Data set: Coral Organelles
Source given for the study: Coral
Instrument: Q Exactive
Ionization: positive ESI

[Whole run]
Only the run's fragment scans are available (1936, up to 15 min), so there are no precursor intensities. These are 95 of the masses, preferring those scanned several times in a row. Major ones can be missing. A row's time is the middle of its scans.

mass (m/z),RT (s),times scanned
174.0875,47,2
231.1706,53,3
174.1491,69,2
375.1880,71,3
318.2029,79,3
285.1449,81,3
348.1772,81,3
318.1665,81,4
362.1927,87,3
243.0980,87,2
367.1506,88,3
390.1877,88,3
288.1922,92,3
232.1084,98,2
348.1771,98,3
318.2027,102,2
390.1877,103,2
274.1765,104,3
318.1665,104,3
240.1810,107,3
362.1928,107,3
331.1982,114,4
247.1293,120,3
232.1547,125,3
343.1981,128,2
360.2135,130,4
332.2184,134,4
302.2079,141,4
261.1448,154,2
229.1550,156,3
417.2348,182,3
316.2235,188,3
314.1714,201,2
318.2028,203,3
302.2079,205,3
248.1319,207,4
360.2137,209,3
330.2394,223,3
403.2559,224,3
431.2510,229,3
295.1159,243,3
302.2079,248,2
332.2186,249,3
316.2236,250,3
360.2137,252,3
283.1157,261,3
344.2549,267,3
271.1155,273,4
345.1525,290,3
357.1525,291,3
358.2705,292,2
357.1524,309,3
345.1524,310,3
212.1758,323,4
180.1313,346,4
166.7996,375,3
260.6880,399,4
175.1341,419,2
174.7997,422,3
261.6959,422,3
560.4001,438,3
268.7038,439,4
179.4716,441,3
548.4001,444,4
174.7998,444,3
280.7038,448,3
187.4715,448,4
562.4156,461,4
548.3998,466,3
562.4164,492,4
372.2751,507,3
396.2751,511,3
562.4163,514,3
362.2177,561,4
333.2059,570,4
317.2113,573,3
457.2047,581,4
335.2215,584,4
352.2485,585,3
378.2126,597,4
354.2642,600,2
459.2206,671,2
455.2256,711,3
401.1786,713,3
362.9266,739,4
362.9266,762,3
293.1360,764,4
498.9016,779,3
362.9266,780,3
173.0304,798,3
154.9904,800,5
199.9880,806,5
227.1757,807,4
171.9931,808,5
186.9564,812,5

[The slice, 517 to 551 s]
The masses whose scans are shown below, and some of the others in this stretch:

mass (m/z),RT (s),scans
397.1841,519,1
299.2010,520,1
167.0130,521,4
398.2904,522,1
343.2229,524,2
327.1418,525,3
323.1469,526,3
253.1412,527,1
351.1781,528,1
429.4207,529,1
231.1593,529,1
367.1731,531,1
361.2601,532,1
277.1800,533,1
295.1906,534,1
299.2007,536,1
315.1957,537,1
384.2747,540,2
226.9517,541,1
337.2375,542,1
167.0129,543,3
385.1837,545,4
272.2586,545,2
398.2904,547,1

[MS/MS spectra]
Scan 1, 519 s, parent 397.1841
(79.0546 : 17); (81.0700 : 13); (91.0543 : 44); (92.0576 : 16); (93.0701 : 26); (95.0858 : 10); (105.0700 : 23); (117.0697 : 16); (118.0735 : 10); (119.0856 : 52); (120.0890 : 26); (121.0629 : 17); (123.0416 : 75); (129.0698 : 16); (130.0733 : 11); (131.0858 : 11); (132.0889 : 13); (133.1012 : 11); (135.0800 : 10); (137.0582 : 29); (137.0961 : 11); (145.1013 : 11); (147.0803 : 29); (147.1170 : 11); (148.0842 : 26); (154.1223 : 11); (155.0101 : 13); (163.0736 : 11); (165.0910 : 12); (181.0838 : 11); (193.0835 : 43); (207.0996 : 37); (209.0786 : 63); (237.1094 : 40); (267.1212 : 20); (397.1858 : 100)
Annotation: Likely formula C18H30O8 ([M+Na]+, ion C18H30NaO8+). A better scan would help confirm this. Confidence 0.72.
Peak formulas, by exact mass: m/z 397.1858 C18H30NaO8+ precursor | m/z 267.1212 C12H20NaO5+ loss of C6H10O3 | m/z 237.1094 C11H18NaO4+ loss of C7H12O4 | m/z 209.0786 C9H14NaO4+ loss of C9H16O4 | m/z 207.0996 C10H16NaO3+ loss of C8H14O5 | m/z 193.0835 C9H14NaO3+ | m/z 181.0838 C8H14NaO3+ | m/z 165.0910 C10H13O2+ | m/z 163.0736 C8H12NaO2+ | m/z 147.1170 C11H15+ | m/z 147.0803 C10H11O+ | m/z 145.1013 C11H13+ | m/z 137.0961 C9H13O+ | m/z 137.0582 C6H10NaO2+ | m/z 135.0800 C9H11O+ | m/z 133.1012 C10H13+ | m/z 131.0858 C10H11+ | m/z 129.0698 C10H9+ | m/z 123.0416 C5H8NaO2+ | m/z 121.0629 C6H10NaO+ | m/z 119.0856 C9H11+ | m/z 117.0697 C9H9+ | m/z 105.0700 C8H9+ | m/z 95.0858 C7H11+ | m/z 93.0701 C7H9+ | m/z 91.0543 C7H7+ | m/z 81.0700 C6H9+ | m/z 79.0546 C6H7+

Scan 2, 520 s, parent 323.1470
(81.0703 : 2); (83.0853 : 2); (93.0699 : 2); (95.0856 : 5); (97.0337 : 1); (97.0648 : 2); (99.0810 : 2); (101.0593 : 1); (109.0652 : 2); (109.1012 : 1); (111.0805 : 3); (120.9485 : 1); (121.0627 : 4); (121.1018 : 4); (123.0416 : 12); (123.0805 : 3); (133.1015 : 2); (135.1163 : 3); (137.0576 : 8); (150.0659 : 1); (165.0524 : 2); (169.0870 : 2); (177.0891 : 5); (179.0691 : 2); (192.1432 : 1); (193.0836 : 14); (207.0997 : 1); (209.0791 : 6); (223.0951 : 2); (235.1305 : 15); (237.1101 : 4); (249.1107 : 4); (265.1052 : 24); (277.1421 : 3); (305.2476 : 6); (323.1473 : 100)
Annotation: Likely formula C15H24O6 ([M+Na]+, ion C15H24NaO6+). Confidence 0.84.
Peak formulas, by exact mass: m/z 323.1473 C15H24NaO6+ precursor | m/z 277.1421 C14H22NaO4+ loss of CH2O2 | m/z 265.1052 C12H18NaO5+ loss of C3H6O | m/z 249.1107 C12H18NaO4+ loss of C3H6O2 | m/z 237.1101 C11H18NaO4+ loss of C4H6O2 | m/z 235.1305 C12H20NaO3+ loss of C3H4O3 | m/z 223.0951 C10H16NaO4+ loss of C5H8O2 | m/z 209.0791 C9H14NaO4+ loss of C6H10O2 | m/z 207.0997 C10H16NaO3+ loss of C5H8O3 | m/z 193.0836 C9H14NaO3+ loss of C6H10O3 | m/z 177.0891 C9H14NaO2+ loss of C6H10O4 | m/z 169.0870 C9H13O3+ loss of C6H11NaO3 | m/z 165.0524 C7H10NaO3+ loss of C8H14O3 | m/z 137.0576 C6H10NaO2+ loss of C9H14O4 | m/z 135.1163 C10H15+ loss of C5H9NaO6 | m/z 133.1015 C10H13+ loss of C5H11NaO6 | m/z 123.0805 C8H11O+ | m/z 123.0416 C5H8NaO2+ | m/z 121.1018 C9H13+ | m/z 121.0627 C6H10NaO+ | m/z 111.0805 C7H11O+ | m/z 109.1012 C8H13+ | m/z 109.0652 C7H9O+ | m/z 101.0593 C5H9O2+ | m/z 99.0810 C6H11O+ | m/z 97.0648 C6H9O+ | m/z 95.0856 C7H11+ | m/z 93.0699 C7H9+ | m/z 83.0853 C6H11+ | m/z 81.0703 C6H9+

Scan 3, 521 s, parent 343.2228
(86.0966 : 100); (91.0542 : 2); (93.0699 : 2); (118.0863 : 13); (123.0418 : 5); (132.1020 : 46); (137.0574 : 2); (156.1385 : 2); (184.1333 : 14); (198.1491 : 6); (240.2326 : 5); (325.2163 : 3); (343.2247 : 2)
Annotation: Likely formula C17H30N2O5 ([M+H]+, ion C17H31N2O5+). Confidence 0.97. Class: Carboxylic acids and derivatives.
Peak formulas, by exact mass: m/z 343.2247 C17H31N2O5+ precursor | m/z 240.2326 C15H30NO+ loss of C2HNO4 | m/z 198.1491 C11H20NO2+ loss of C6H11NO3 | m/z 184.1333 C10H18NO2+ loss of C7H13NO3 | m/z 132.1020 C6H14NO2+ | m/z 118.0863 C5H12NO2+ | m/z 86.0966 C5H12N+
Chance of each structure for C17H30N2O5 [M+H]+: CC(C)CC(=O)C(=O)NC(CC(C)C)C(=O)NC(C(=O)O)C(C)C (in silico) (7%) | CCC(C)C(=O)C(=O)NC(CC(C)C)C(=O)NC(C(=O)O)C(C)C (in silico) (3%) | not listed (90%)

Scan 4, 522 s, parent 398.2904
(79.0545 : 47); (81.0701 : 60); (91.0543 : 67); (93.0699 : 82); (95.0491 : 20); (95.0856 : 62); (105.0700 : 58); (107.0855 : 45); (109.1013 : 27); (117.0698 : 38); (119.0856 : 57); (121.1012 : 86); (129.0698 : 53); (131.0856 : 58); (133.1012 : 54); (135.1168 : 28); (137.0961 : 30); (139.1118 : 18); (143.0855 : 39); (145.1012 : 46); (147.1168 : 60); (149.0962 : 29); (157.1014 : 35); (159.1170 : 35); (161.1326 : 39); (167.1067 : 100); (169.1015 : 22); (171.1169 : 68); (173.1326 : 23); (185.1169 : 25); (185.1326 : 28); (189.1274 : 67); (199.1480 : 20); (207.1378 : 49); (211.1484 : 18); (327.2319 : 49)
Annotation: Likely formula C22H36O5 ([M+NH4]+, ion C22H40NO5+). Confidence 0.96.
Peak formulas, by exact mass: m/z 327.2319 C22H31O2+ | m/z 211.1484 C16H19+ | m/z 207.1378 C13H19O2+ loss of C9H21NO3 | m/z 199.1480 C15H19+ | m/z 189.1274 C13H17O+ | m/z 185.1326 C14H17+ | m/z 185.1169 C10H17O3+ | m/z 173.1326 C13H17+ | m/z 171.1169 C13H15+ | m/z 169.1015 C13H13+ | m/z 167.1067 C10H15O2+ | m/z 161.1326 C12H17+ | m/z 159.1170 C12H15+ | m/z 157.1014 C12H13+ | m/z 149.0962 C10H13O+ | m/z 147.1168 C11H15+ | m/z 145.1012 C11H13+ | m/z 143.0855 C11H11+ | m/z 139.1118 C9H15O+ | m/z 137.0961 C9H13O+ | m/z 135.1168 C10H15+ | m/z 133.1012 C10H13+ | m/z 131.0856 C10H11+ | m/z 129.0698 C10H9+ | m/z 121.1012 C9H13+ | m/z 119.0856 C9H11+ | m/z 117.0698 C9H9+ | m/z 109.1013 C8H13+ | m/z 107.0855 C8H11+ | m/z 105.0700 C8H9+ | m/z 95.0856 C7H11+ | m/z 95.0491 C6H7O+ | m/z 93.0699 C7H9+ | m/z 91.0543 C7H7+ | m/z 81.0701 C6H9+ | m/z 79.0545 C6H7+

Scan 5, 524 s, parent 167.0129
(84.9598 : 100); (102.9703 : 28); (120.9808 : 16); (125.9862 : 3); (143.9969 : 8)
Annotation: Reads as inorganic or metal-containing ion. Confidence 0.80.

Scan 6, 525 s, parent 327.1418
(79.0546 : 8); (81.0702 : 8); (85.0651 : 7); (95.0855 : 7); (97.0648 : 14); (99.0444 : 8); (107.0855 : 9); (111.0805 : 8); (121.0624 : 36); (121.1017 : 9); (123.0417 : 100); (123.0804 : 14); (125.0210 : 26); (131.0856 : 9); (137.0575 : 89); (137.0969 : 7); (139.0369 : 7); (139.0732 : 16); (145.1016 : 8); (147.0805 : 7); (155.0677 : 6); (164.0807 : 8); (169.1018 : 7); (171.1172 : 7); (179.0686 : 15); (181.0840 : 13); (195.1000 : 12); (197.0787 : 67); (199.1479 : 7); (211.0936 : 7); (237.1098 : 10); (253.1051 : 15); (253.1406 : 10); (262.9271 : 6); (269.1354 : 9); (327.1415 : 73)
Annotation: Likely formula C14H24O7 ([M+Na]+, ion C14H24NaO7+). Confidence 0.85.
Peak formulas, by exact mass: m/z 327.1415 C14H24NaO7+ precursor | m/z 269.1354 C12H22NaO5+ loss of C2H2O2 | m/z 253.1406 C12H22NaO4+ loss of C2H2O3 | m/z 253.1051 C11H18NaO5+ loss of C3H6O2 | m/z 237.1098 C11H18NaO4+ loss of C3H6O3 | m/z 211.0936 C9H16NaO4+ loss of C5H8O3 | m/z 197.0787 C8H14NaO4+ loss of C6H10O3 | m/z 195.1000 C9H16NaO3+ loss of C5H8O4 | m/z 181.0840 C8H14NaO3+ loss of C6H10O4 | m/z 179.0686 C8H12NaO3+ loss of C6H12O4 | m/z 171.1172 C13H15+ | m/z 169.1018 C13H13+ | m/z 155.0677 C6H12NaO3+ loss of C8H12O4 | m/z 147.0805 C10H11O+ | m/z 145.1016 C11H13+ | m/z 139.0732 C6H12NaO2+ loss of C8H12O5 | m/z 139.0369 C5H8NaO3+ loss of C9H16O4 | m/z 137.0969 C9H13O+ loss of C5H11NaO6 | m/z 137.0575 C6H10NaO2+ loss of C8H14O5 | m/z 131.0856 C10H11+ | m/z 125.0210 C4H6NaO3+ | m/z 123.0804 C8H11O+ | m/z 123.0417 C5H8NaO2+ | m/z 121.1017 C9H13+ | m/z 121.0624 C6H10NaO+ | m/z 111.0805 C7H11O+ | m/z 107.0855 C8H11+ | m/z 99.0444 C5H7O2+ | m/z 97.0648 C6H9O+ | m/z 95.0855 C7H11+ | m/z 85.0651 C5H9O+ | m/z 81.0702 C6H9+ | m/z 79.0546 C6H7+

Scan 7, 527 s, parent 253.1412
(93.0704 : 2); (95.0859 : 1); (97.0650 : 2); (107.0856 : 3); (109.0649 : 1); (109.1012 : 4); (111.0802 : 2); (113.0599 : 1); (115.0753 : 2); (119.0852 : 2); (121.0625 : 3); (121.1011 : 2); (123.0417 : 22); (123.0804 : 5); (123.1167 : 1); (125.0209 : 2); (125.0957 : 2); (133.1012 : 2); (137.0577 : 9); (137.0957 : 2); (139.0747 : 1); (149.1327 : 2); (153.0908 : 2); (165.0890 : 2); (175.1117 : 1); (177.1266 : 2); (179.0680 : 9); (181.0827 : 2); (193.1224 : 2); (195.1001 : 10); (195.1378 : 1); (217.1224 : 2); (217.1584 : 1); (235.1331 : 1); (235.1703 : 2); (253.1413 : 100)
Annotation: Likely formula C12H22O4 ([M+Na]+, ion C12H22NaO4+). Confidence 0.90.
Peak formulas, by exact mass: m/z 253.1413 C12H22NaO4+ precursor | m/z 195.1378 C12H19O2+ | m/z 195.1001 C9H16NaO3+ loss of C3H6O | m/z 193.1224 C12H17O2+ | m/z 181.0827 C8H14NaO3+ loss of C4H8O | m/z 179.0680 C8H12NaO3+ loss of C4H10O | m/z 177.1266 C12H17O+ | m/z 175.1117 C12H15O+ | m/z 165.0890 C8H14NaO2+ loss of C4H8O2 | m/z 153.0908 C9H13O2+ | m/z 149.1327 C11H17+ | m/z 139.0747 C8H11O2+ | m/z 137.0957 C9H13O+ | m/z 137.0577 C6H10NaO2+ loss of C6H12O2 | m/z 133.1012 C10H13+ | m/z 125.0957 C8H13O+ loss of C4H9NaO3 | m/z 125.0209 C4H6NaO3+ loss of C8H16O | m/z 123.1167 C9H15+ loss of C3H7NaO4 | m/z 123.0804 C8H11O+ | m/z 123.0417 C5H8NaO2+ loss of C7H14O2 | m/z 121.1011 C9H13+ | m/z 121.0625 C6H10NaO+ loss of C6H12O3 | m/z 119.0852 C9H11+ | m/z 115.0753 C6H11O2+ loss of C6H11NaO2 | m/z 113.0599 C6H9O2+ loss of C6H13NaO2 | m/z 111.0802 C7H11O+ loss of C5H11NaO3 | m/z 109.1012 C8H13+ loss of C4H9NaO4 | m/z 109.0649 C7H9O+ | m/z 107.0856 C8H11+ | m/z 97.0650 C6H9O+ loss of C6H13NaO3 | m/z 95.0859 C7H11+ loss of C5H11NaO4 | m/z 93.0704 C7H9+

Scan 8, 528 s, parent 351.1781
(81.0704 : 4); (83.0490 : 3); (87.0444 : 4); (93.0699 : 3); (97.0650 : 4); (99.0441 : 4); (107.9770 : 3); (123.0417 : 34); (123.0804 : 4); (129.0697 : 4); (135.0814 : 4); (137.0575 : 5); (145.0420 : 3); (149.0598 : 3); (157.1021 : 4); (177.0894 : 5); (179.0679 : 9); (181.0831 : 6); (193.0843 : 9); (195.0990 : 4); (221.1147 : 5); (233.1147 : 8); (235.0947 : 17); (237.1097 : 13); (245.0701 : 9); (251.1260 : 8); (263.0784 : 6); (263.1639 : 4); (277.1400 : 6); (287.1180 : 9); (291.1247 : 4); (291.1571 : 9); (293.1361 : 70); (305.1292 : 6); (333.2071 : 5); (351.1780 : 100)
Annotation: Likely formula C17H28O6 ([M+Na]+, ion C17H28NaO6+). Confidence 0.83.
Peak formulas, by exact mass: m/z 351.1780 C17H28NaO6+ precursor | m/z 293.1361 C14H22NaO5+ loss of C3H6O | m/z 291.1571 C15H24NaO4+ loss of C2H4O2 | m/z 277.1400 C14H22NaO4+ loss of C3H6O2 | m/z 263.1639 C16H23O3+ | m/z 251.1260 C12H20NaO4+ loss of C5H8O2 | m/z 237.1097 C11H18NaO4+ loss of C6H10O2 | m/z 235.0947 C11H16NaO4+ loss of C6H12O2 | m/z 233.1147 C12H18NaO3+ loss of C5H10O3 | m/z 221.1147 C11H18NaO3+ loss of C6H10O3 | m/z 195.0990 C9H16NaO3+ loss of C8H12O3 | m/z 193.0843 C9H14NaO3+ loss of C8H14O3 | m/z 181.0831 C8H14NaO3+ loss of C9H14O3 | m/z 179.0679 C8H12NaO3+ loss of C9H16O3 | m/z 177.0894 C9H14NaO2+ loss of C8H14O4 | m/z 157.1021 C12H13+ | m/z 149.0598 C9H9O2+ | m/z 137.0575 C6H10NaO2+ | m/z 135.0814 C9H11O+ | m/z 129.0697 C10H9+ | m/z 123.0804 C8H11O+ | m/z 123.0417 C5H8NaO2+ | m/z 99.0441 C5H7O2+ | m/z 97.0650 C6H9O+ | m/z 93.0699 C7H9+ | m/z 87.0444 C4H7O2+ | m/z 83.0490 C5H7O+ | m/z 81.0704 C6H9+

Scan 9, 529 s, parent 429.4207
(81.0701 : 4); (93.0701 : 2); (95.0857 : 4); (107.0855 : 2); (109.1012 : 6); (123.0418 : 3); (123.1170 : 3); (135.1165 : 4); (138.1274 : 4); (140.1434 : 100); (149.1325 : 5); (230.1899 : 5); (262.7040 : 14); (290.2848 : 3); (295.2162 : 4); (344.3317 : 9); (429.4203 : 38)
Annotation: Tentatively CC(C)=CCNCCCCN(CC=C(C)C)CC1C(C)=CCC2C(C)(C)CCCC12C or a related isomer (C29H52N2, [M+H]+). Confidence 0.51.
Peak formulas, by exact mass: m/z 429.4203 C29H53N2+ precursor | m/z 344.3317 C24H42N+ loss of C5H11N | m/z 230.1899 C16H24N+ loss of C13H29N | m/z 149.1325 C11H17+ | m/z 140.1434 C9H18N+ | m/z 109.1012 C8H13+ | m/z 95.0857 C7H11+ | m/z 81.0701 C6H9+
Chance of each structure for C29H52N2 [M+H]+: CC(C)=CCNCCCCN(CC=C(C)C)CC1C(C)=CCC2C(C)(C)CCCC12C (34%) | not listed (66%)

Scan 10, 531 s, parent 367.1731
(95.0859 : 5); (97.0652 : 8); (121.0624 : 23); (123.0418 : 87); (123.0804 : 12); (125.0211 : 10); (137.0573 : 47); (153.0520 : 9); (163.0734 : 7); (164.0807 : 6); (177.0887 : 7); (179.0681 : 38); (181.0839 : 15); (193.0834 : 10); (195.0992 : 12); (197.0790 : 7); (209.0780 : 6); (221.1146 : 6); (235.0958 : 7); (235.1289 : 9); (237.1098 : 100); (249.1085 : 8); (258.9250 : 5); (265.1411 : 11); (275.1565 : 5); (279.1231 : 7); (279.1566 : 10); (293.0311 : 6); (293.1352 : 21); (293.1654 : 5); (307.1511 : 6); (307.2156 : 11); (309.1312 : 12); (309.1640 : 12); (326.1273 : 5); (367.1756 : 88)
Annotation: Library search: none. Formula candidates: C17H28NaO7+, score 0.26. Small ions: 123.0804 C8H11O+, 97.0652 C6H9O+, 95.0859 C7H11+.

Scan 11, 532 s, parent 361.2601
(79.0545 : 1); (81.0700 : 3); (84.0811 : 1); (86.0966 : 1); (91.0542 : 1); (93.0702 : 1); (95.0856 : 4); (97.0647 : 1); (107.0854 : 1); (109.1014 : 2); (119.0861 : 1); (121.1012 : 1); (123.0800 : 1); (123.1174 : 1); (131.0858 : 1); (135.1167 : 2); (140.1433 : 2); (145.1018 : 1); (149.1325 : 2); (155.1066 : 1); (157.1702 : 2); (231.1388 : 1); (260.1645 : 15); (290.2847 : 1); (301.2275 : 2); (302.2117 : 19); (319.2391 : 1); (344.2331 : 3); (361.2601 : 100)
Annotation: Ion formula C20H33N4O2+; adduct and structure open. Confidence 0.94.
Peak formulas, by exact mass: m/z 361.2601 C20H33N4O2+ precursor | m/z 344.2331 C20H30N3O2+ loss of NH3 | m/z 319.2391 C19H31N2O2+ loss of CH2N2 | m/z 302.2117 C19H28NO2+ loss of CH5N3 | m/z 301.2275 C19H29N2O+ loss of CH4N2O | m/z 260.1645 C16H22NO2+ loss of C4H11N3 | m/z 157.1702 C9H21N2+ | m/z 149.1325 C11H17+ | m/z 140.1433 C9H18N+ | m/z 135.1167 C10H15+ | m/z 123.1174 C9H15+ | m/z 121.1012 C9H13+ | m/z 109.1014 C8H13+ | m/z 107.0854 C8H11+ | m/z 95.0856 C7H11+ | m/z 93.0702 C7H9+ | m/z 86.0966 C5H12N+ | m/z 81.0700 C6H9+

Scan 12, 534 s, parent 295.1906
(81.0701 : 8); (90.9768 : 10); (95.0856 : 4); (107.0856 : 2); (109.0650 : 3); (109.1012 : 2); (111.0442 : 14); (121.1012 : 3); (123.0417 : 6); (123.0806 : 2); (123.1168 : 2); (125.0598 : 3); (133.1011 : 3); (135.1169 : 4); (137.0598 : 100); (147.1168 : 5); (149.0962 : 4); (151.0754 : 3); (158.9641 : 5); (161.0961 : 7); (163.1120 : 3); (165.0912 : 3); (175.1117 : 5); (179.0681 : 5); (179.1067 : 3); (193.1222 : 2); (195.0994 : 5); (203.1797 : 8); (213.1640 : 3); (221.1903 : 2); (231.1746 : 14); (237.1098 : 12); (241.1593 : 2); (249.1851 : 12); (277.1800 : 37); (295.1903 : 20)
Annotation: Likely formula C17H26O4 ([M+H]+, ion C17H27O4+). Confidence 0.84.
Peak formulas, by exact mass: m/z 295.1903 C17H27O4+ precursor | m/z 277.1800 C17H25O3+ loss of H2O | m/z 249.1851 C16H25O2+ loss of CH2O2 | m/z 231.1746 C16H23O+ loss of CH2O2 + H2O | m/z 203.1797 C15H23+ loss of C2H4O4 | m/z 175.1117 C12H15O+ loss of C5H12O3 | m/z 161.0961 C11H13O+ loss of C6H14O3 | m/z 147.1168 C11H15+ loss of C6H12O4 | m/z 137.0598 C8H9O2+ loss of C9H18O2 | m/z 135.1169 C10H15+ loss of C7H12O4 | m/z 111.0442 C6H7O2+ loss of C11H20O2 | m/z 81.0701 C6H9+

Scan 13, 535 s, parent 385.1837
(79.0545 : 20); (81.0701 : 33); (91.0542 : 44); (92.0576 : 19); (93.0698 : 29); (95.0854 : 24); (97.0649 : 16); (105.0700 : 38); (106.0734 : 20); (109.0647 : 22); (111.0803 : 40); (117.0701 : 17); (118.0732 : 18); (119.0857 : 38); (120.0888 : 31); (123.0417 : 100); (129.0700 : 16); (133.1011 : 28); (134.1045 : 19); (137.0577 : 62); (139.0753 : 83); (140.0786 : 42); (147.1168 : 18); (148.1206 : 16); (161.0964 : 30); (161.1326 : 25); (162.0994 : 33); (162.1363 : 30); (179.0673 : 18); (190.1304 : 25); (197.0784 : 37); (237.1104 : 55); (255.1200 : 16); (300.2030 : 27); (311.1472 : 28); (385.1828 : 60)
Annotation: Best ion formula, uncertain: C17H30NaO8+. Another ion of the same compound would help confirm this. Confidence 0.74.
Peak formulas, by exact mass: m/z 385.1828 C17H30NaO8+ precursor | m/z 311.1472 C14H24NaO6+ loss of C3H6O2 | m/z 255.1200 C11H20NaO5+ loss of C6H10O3 | m/z 237.1104 C11H18NaO4+ loss of C6H12O4 | m/z 197.0784 C8H14NaO4+ loss of C9H16O4 | m/z 179.0673 C8H12NaO3+ | m/z 161.1326 C12H17+ | m/z 161.0964 C11H13O+ | m/z 147.1168 C11H15+ | m/z 139.0753 C8H11O2+ | m/z 137.0577 C6H10NaO2+ | m/z 133.1011 C10H13+ | m/z 129.0700 C10H9+ | m/z 123.0417 C5H8NaO2+ | m/z 119.0857 C9H11+ | m/z 117.0701 C9H9+ | m/z 111.0803 C7H11O+ | m/z 109.0647 C7H9O+ | m/z 105.0700 C8H9+ | m/z 97.0649 C6H9O+ | m/z 95.0854 C7H11+ | m/z 93.0698 C7H9+ | m/z 91.0542 C7H7+ | m/z 81.0701 C6H9+ | m/z 79.0545 C6H7+

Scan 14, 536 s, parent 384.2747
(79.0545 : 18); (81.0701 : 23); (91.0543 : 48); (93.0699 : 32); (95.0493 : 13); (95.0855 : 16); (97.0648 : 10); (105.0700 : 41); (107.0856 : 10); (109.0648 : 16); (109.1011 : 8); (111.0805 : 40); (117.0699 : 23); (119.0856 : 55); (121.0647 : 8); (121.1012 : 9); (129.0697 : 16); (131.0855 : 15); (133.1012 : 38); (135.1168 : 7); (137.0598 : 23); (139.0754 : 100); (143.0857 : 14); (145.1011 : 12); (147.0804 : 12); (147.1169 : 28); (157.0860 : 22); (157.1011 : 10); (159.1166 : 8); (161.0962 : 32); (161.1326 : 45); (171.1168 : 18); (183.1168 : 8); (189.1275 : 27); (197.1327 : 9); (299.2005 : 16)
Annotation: A weak lead: FA 20:4;O3 methyl ester, C21H34O5, [M+NH4]+. Confidence 0.51.
Peak formulas, by exact mass: m/z 299.2005 C20H27O2+ | m/z 197.1327 C15H17+ | m/z 189.1275 C13H17O+ | m/z 183.1168 C14H15+ | m/z 171.1168 C13H15+ | m/z 161.1326 C12H17+ | m/z 161.0962 C11H13O+ | m/z 159.1166 C12H15+ | m/z 157.1011 C12H13+ | m/z 157.0860 C8H13O3+ | m/z 147.1169 C11H15+ | m/z 147.0804 C10H11O+ | m/z 145.1011 C11H13+ | m/z 143.0857 C11H11+ | m/z 139.0754 C8H11O2+ | m/z 137.0598 C8H9O2+ | m/z 135.1168 C10H15+ | m/z 133.1012 C10H13+ | m/z 131.0855 C10H11+ | m/z 129.0697 C10H9+ | m/z 121.1012 C9H13+ | m/z 121.0647 C8H9O+ | m/z 119.0856 C9H11+ | m/z 117.0699 C9H9+ | m/z 111.0805 C7H11O+ | m/z 109.1011 C8H13+ | m/z 109.0648 C7H9O+ | m/z 107.0856 C8H11+ | m/z 105.0700 C8H9+ | m/z 97.0648 C6H9O+ | m/z 95.0855 C7H11+ | m/z 95.0493 C6H7O+ | m/z 93.0699 C7H9+ | m/z 91.0543 C7H7+ | m/z 81.0701 C6H9+ | m/z 79.0545 C6H7+

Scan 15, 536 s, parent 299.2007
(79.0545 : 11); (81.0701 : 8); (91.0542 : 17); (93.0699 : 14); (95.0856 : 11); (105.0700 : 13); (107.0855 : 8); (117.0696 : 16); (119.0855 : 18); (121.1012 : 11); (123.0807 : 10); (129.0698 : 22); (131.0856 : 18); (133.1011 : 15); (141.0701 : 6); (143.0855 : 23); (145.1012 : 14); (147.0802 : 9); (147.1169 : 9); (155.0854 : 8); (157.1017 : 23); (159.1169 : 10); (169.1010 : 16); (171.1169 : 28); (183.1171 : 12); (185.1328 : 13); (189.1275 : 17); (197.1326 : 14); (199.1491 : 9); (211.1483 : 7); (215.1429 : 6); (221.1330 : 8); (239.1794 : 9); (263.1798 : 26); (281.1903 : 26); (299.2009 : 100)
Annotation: Ion formula C20H27O2+; adduct and structure open. Confidence 1.00.
Peak formulas, by exact mass: m/z 299.2009 C20H27O2+ precursor | m/z 281.1903 C20H25O+ loss of H2O | m/z 263.1798 C20H23+ loss of 2 H2O | m/z 239.1794 C18H23+ loss of C2H4O2 | m/z 221.1330 C17H17+ | m/z 215.1429 C15H19O+ loss of C5H8O | m/z 211.1483 C16H19+ loss of C4H8O2 | m/z 199.1491 C15H19+ loss of C5H8O2 | m/z 197.1326 C15H17+ loss of C5H10O2 | m/z 189.1275 C13H17O+ loss of C7H10O | m/z 185.1328 C14H17+ loss of C6H10O2 | m/z 183.1171 C14H15+ loss of C6H12O2 | m/z 171.1169 C13H15+ loss of C7H12O2 | m/z 169.1010 C13H13+ loss of C7H14O2 | m/z 159.1169 C12H15+ loss of C8H12O2 | m/z 157.1017 C12H13+ loss of C8H14O2 | m/z 155.0854 C12H11+ loss of C8H16O2 | m/z 147.1169 C11H15+ loss of C9H12O2 | m/z 147.0802 C10H11O+ loss of C10H16O | m/z 145.1012 C11H13+ loss of C9H14O2 | m/z 143.0855 C11H11+ loss of C9H16O2 | m/z 141.0701 C11H9+ loss of C9H18O2 | m/z 133.1011 C10H13+ loss of C10H14O2 | m/z 131.0856 C10H11+ loss of C10H16O2 | m/z 129.0698 C10H9+ loss of C10H18O2 | m/z 123.0807 C8H11O+ loss of C12H16O | m/z 121.1012 C9H13+ loss of C11H14O2 | m/z 119.0855 C9H11+ loss of C11H16O2 | m/z 117.0696 C9H9+ loss of C11H18O2 | m/z 107.0855 C8H11+ loss of C12H16O2 | m/z 105.0700 C8H9+ loss of C12H18O2 | m/z 95.0856 C7H11+ | m/z 93.0699 C7H9+ | m/z 91.0542 C7H7+ | m/z 81.0701 C6H9+ | m/z 79.0545 C6H7+

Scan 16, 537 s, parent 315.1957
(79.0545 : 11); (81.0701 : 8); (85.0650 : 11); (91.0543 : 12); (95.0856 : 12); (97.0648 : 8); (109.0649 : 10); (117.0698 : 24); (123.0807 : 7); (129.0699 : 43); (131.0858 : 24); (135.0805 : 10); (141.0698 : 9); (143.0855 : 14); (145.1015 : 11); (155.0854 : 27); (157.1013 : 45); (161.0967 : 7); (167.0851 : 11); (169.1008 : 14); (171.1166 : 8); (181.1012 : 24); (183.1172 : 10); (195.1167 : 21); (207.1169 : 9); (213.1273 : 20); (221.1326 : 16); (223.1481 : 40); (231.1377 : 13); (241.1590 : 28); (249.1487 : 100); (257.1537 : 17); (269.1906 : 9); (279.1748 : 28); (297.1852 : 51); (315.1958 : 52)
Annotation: Ion formula C20H27O3+; adduct and structure open. Confidence 1.00.
Peak formulas, by exact mass: m/z 315.1958 C20H27O3+ precursor | m/z 297.1852 C20H25O2+ loss of H2O | m/z 279.1748 C20H23O+ loss of 2 H2O | m/z 269.1906 C19H25O+ loss of CH2O2 | m/z 257.1537 C17H21O2+ loss of C3H6O | m/z 249.1487 C15H21O3+ loss of C5H6 | m/z 241.1590 C17H21O+ loss of C3H6O2 | m/z 231.1377 C15H19O2+ loss of C5H8O | m/z 223.1481 C17H19+ loss of C3H8O3 | m/z 221.1326 C17H17+ | m/z 213.1273 C15H17O+ loss of C5H10O2 | m/z 195.1167 C15H15+ loss of C5H12O3 | m/z 183.1172 C14H15+ loss of C6H12O3 | m/z 181.1012 C14H13+ loss of C6H14O3 | m/z 171.1166 C13H15+ loss of C7H12O3 | m/z 169.1008 C13H13+ loss of C7H14O3 | m/z 167.0851 C13H11+ loss of C7H16O3 | m/z 161.0967 C11H13O+ loss of C9H14O2 | m/z 157.1013 C12H13+ loss of C8H14O3 | m/z 155.0854 C12H11+ loss of C8H16O3 | m/z 145.1015 C11H13+ loss of C9H14O3 | m/z 143.0855 C11H11+ loss of C9H16O3 | m/z 141.0698 C11H9+ loss of C9H18O3 | m/z 135.0805 C9H11O+ loss of C11H16O2 | m/z 131.0858 C10H11+ loss of C10H16O3 | m/z 129.0699 C10H9+ loss of C10H18O3 | m/z 123.0807 C8H11O+ loss of C12H16O2 | m/z 117.0698 C9H9+ loss of C11H18O3 | m/z 109.0649 C7H9O+ | m/z 97.0648 C6H9O+ | m/z 95.0856 C7H11+ | m/z 91.0543 C7H7+ | m/z 85.0650 C5H9O+ | m/z 81.0701 C6H9+ | m/z 79.0545 C6H7+

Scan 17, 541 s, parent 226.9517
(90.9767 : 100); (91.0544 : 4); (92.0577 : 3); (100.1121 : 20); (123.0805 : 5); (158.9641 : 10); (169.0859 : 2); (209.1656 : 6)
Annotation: Reads as salt cluster ion. Confidence 0.97.

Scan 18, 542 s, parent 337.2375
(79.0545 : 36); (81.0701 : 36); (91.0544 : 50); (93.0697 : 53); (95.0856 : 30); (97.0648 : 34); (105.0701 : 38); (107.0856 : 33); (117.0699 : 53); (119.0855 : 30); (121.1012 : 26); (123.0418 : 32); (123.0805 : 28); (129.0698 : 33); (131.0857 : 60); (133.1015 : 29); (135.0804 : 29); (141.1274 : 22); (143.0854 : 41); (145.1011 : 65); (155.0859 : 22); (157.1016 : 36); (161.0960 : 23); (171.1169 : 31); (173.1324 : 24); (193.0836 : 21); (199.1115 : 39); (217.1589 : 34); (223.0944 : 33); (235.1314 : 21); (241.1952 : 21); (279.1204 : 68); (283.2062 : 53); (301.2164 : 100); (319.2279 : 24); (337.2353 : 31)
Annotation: Tentatively PGB1, CCCCCC(O)C=CC1=C(CCCCCCC(=O)O)C(=O)CC1 (C20H32O4, [M+H]+). Confidence 0.69.
Peak formulas, by exact mass: m/z 337.2353 C20H33O4+ precursor | m/z 319.2279 C20H31O3+ loss of H2O | m/z 301.2164 C20H29O2+ loss of 2 H2O | m/z 283.2062 C20H27O+ loss of 3 H2O | m/z 241.1952 C18H25+ | m/z 217.1589 C15H21O+ loss of C5H12O3 | m/z 173.1324 C13H17+ loss of C7H16O4 | m/z 171.1169 C13H15+ | m/z 161.0960 C11H13O+ loss of C9H20O3 | m/z 157.1016 C12H13+ | m/z 155.0859 C12H11+ | m/z 145.1011 C11H13+ loss of C9H20O4 | m/z 143.0854 C11H11+ | m/z 141.1274 C9H17O+ loss of C11H16O3 | m/z 135.0804 C9H11O+ | m/z 133.1015 C10H13+ | m/z 131.0857 C10H11+ | m/z 129.0698 C10H9+ | m/z 123.0805 C8H11O+ | m/z 121.1012 C9H13+ | m/z 119.0855 C9H11+ | m/z 117.0699 C9H9+ | m/z 107.0856 C8H11+ | m/z 105.0701 C8H9+ | m/z 97.0648 C6H9O+ | m/z 95.0856 C7H11+ | m/z 93.0697 C7H9+ | m/z 91.0544 C7H7+ | m/z 81.0701 C6H9+ | m/z 79.0545 C6H7+
Chance of each structure: PGB1, CCCCCC(O)C=CC1=C(CCCCCCC(=O)O)C(=O)CC1 as [M+H]+ (69%) | dinoprost, CCCCCC(O)C=CC1C(O)CC(O)C1CC=CCCCC(=O)O as [M+H-H2O]+ (9%) | CCCCC(O)C=CC1C2CCC(O2)C1CC=CCCCC(=O)O as [M+H]+ (4%) | Prostaglandin F2-alpha 1,11-lactone, CCCCCC(O)C=CC1C2CC(O)C1CC=CCCCC(=O)O2 as [M+H]+ (3%) | not listed (15%)

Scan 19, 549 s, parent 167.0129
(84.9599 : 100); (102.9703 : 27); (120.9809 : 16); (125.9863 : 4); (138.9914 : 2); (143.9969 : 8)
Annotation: Reads as inorganic or metal-containing ion. Confidence 0.80.

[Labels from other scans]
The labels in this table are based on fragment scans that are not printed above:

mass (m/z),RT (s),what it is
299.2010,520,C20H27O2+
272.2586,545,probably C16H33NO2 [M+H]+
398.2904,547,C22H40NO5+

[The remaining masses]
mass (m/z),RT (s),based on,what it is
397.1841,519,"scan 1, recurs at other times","probably C18H30O8 [M+Na]+ (perhaps background, or a peak's tail)"
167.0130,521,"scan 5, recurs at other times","probably an inorganic or metal-containing ion (perhaps background, or a peak's tail)"
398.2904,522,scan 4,probably C22H36O5 [M+NH4]+
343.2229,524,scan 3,probably C17H30N2O5 [M+H]+
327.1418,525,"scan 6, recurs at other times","probably C14H24O7 [M+Na]+ (perhaps background, or a peak's tail)"
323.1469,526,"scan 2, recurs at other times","probably C15H24O6 [M+Na]+ (perhaps background, or a peak's tail)"
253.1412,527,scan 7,probably C12H22O4 [M+Na]+
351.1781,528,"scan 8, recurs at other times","probably C17H28O6 [M+Na]+ (perhaps background, or a peak's tail)"
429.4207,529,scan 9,"tentatively CC(C)=CCNCCCCN(CC=C(C)C)CC1C(C)=CCC2C(C)(C)CCCC12C or an isomer, C29H52N2 [M+H]+"
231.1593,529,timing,probably [M+H]+ of the molecule that gives 253.1412 (C12H22O4)
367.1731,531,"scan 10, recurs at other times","unlabelled (perhaps background, or a peak's tail)"
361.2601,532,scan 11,C20H33N4O2+
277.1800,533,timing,probably [M+H-H2O]+ of the molecule that gives 295.1906 (C17H26O4)
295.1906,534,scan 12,probably C17H26O4 [M+H]+
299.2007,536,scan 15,C20H27O2+
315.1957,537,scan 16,C20H27O3+
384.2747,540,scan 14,"tentatively FA 20:4;O3 methyl ester, C21H34O5 [M+NH4]+"
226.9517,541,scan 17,probably a salt cluster ion
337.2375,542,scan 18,"tentatively PGB1, C20H32O4 [M+H]+"
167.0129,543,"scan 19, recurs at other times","probably an inorganic or metal-containing ion (perhaps background, or a peak's tail)"
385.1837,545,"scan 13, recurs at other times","tentatively C17H30NaO8+ (perhaps background, or a peak's tail)"

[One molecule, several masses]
- At 527 s, 2 masses probably come from one molecule, C12H22O4: 253.1412 [M+Na]+ and 231.1593 [M+H]+.
- At 534 s, 2 masses probably come from one molecule, C17H26O4: 295.1906 [M+H]+ and 277.1800 [M+H-H2O]+.